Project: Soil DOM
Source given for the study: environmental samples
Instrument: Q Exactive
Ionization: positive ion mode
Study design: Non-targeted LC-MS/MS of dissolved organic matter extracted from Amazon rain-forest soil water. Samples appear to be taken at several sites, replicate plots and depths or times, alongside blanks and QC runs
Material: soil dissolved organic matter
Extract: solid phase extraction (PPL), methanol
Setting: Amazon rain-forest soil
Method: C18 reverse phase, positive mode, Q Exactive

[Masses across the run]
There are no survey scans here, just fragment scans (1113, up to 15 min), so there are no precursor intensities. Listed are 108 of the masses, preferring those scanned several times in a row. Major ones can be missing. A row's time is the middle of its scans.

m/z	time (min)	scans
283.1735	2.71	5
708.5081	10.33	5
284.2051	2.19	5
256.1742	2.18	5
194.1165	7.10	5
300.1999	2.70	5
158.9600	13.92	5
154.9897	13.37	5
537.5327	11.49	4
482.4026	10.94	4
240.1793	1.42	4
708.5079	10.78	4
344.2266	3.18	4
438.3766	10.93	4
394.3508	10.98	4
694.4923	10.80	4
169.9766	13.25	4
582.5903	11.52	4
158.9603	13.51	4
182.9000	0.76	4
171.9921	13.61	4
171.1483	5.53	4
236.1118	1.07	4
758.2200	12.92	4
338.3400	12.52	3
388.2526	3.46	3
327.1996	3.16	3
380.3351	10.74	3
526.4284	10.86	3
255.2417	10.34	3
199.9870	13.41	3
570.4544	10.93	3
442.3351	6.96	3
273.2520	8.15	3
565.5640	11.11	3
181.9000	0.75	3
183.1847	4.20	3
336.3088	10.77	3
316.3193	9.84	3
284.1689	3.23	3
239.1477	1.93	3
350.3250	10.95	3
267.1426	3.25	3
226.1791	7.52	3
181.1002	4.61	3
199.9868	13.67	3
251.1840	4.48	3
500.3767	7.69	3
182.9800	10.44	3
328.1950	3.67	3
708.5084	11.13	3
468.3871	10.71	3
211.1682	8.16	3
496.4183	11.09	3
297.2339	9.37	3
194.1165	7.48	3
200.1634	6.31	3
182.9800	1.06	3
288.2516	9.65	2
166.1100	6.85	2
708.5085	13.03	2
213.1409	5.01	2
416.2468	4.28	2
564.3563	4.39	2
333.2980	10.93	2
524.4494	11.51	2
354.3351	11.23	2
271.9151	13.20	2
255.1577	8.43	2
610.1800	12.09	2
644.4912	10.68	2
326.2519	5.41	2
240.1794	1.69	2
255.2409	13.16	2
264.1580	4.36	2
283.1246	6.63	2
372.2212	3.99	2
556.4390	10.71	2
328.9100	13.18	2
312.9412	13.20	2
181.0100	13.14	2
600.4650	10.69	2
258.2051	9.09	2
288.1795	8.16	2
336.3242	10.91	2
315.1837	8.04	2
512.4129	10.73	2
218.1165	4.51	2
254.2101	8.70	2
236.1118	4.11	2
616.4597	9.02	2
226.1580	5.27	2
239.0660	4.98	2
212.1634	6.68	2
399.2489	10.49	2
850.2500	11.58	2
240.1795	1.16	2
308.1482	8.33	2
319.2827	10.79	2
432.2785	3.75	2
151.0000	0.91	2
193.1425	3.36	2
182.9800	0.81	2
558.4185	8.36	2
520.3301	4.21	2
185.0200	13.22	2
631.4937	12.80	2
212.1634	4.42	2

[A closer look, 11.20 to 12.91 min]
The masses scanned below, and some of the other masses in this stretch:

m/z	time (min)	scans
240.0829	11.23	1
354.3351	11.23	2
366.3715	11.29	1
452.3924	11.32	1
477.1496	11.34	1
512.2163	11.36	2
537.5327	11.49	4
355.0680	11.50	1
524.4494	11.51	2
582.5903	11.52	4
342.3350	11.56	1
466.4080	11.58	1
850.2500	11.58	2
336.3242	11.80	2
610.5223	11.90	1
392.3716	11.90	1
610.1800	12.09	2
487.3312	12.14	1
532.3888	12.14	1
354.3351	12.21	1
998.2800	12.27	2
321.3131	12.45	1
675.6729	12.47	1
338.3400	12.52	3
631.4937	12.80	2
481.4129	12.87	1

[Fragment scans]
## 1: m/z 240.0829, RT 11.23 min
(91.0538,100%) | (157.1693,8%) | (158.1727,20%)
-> Tentative composition C15H14NS+.

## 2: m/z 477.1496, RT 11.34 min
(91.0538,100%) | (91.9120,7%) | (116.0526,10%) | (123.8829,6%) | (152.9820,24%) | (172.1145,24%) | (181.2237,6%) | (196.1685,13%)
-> Formula candidates: C23H29N2O5S2+, score 0.10. By mass alone: 91.0538 C7H7+. Often a marker: 91.0538 (benzyl or tropylium); isomers are possible.

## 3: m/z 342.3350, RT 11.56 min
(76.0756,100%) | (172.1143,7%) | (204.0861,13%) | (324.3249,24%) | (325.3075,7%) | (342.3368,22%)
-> Tentatively N-(2-hydroxypropyl)octadecanamide, CCCCCCCCCCCCCCCCCC(=O)NCC(C)O or a related isomer (C21H43NO2, [M+H]+). Class: Fatty Acyls.

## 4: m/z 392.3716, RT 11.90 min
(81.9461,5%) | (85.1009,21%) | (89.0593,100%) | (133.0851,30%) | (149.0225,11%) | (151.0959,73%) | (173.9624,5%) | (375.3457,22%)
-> [M+NH4]+ of C22H46O4; probably 2-[2-(2-hexadecoxyethoxy)ethoxy]ethanol, CCCCCCCCCCCCCCCCOCCOCCOCCO or a near isomer. Class: Organooxygen compounds.

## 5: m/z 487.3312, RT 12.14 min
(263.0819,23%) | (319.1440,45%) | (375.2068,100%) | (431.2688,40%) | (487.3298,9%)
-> Ion C30H48O3P+, likely [M+H]+ of C30H47O3P; structure open. Class: Benzene and substituted derivatives.
Candidates for C30H47O3P [M+H]+, with the chance of each: CCP(=O)(Oc1ccc(C(C)(C)C)cc1C(C)(C)C)Oc1ccc(C(C)(C)C)cc1C(C)(C)C (in silico) (8%); bis(2,4-ditert-butyl-6-methylphenyl) hydrogen phosphite, Cc1cc(C(C)(C)C)cc(C(C)(C)C)c1OP(O)Oc1c(C)cc(C(C)(C)C)cc1C(C)(C)C (6%); bis(2,4-ditert-butylphenyl) ethyl phosphite, CCOP(Oc1ccc(C(C)(C)C)cc1C(C)(C)C)Oc1ccc(C(C)(C)C)cc1C(C)(C)C (4%); bis(2,6-ditert-butyl-4-methylphenyl) hydrogen phosphite, Cc1cc(C(C)(C)C)c(OP(O)Oc2c(C(C)(C)C)cc(C)cc2C(C)(C)C)c(C(C)(C)C)c1 (4%); none of these (78%)

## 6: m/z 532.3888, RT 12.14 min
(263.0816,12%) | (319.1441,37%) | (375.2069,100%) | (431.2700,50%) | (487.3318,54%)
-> Composition C32H55NO3P+; not identified further. Class: Benzene and substituted derivatives.

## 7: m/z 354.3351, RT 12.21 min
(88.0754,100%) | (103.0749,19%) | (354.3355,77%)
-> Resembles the [M+H]+ spectrum of NAE 18:0 (CCCCCCCCCCCCCCCCCC(=O)NCCO, m/z 328.3210); the precursor differs by +C2H2. Formula C22H43NO2, [M+H]+. Likely change: C2H2 more (two carbons and a double bond). The link is tentative.

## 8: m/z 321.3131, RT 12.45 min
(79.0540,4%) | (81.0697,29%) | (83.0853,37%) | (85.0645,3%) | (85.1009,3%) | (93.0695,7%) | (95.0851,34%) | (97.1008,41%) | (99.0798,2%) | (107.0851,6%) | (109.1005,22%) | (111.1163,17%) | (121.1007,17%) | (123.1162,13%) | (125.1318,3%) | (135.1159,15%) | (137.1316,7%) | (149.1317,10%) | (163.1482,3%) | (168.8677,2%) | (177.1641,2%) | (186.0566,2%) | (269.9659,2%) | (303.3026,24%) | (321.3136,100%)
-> Assigned product ions: 97.1008 C7H13+, 95.0851 C7H11+, 83.0853 C6H11+, 81.0697 C6H9+. Composition C22H41O+; not identified further. Class: Fatty Acyls. May be an in-source fragment.

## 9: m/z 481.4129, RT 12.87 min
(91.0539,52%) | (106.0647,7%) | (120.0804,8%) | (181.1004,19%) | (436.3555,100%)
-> Tentatively N,N-dibenzyloctadecanamide, CCCCCCCCCCCCCCCCCC(=O)N(Cc1ccccc1)Cc1ccccc1 or a related isomer (C32H49NO, [M+NH4]+).

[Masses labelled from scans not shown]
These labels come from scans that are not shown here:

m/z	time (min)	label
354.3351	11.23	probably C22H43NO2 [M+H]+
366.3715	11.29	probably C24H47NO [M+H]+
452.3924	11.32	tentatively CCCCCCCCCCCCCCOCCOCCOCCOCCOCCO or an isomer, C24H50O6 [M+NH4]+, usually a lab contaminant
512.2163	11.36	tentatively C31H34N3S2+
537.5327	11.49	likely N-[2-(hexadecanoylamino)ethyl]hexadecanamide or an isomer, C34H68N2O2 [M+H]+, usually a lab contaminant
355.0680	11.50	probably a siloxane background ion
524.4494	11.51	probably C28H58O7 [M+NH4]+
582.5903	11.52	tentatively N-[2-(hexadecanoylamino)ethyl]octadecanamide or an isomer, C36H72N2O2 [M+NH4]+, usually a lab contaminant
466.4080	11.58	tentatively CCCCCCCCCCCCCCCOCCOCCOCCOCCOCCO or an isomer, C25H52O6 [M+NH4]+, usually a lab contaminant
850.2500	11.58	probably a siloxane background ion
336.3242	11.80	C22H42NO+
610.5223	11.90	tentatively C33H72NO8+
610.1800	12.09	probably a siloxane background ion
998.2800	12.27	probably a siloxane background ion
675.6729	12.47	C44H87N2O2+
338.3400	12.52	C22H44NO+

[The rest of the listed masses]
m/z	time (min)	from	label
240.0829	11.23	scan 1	tentatively C15H14NS+
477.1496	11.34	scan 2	unknown
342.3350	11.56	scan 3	tentatively N-(2-hydroxypropyl)octadecanamide or an isomer, C21H43NO2 [M+H]+
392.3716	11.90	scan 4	likely 2-[2-(2-hexadecoxyethoxy)ethoxy]ethanol or an isomer, C22H46O4 [M+NH4]+, usually a lab contaminant
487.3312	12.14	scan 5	probably C30H47O3P [M+H]+
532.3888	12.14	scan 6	C32H55NO3P+
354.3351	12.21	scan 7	probably C22H43NO2 [M+H]+
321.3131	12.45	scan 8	C22H41O+
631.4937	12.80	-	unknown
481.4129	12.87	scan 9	tentatively N,N-dibenzyloctadecanamide or an isomer, C32H49NO [M+NH4]+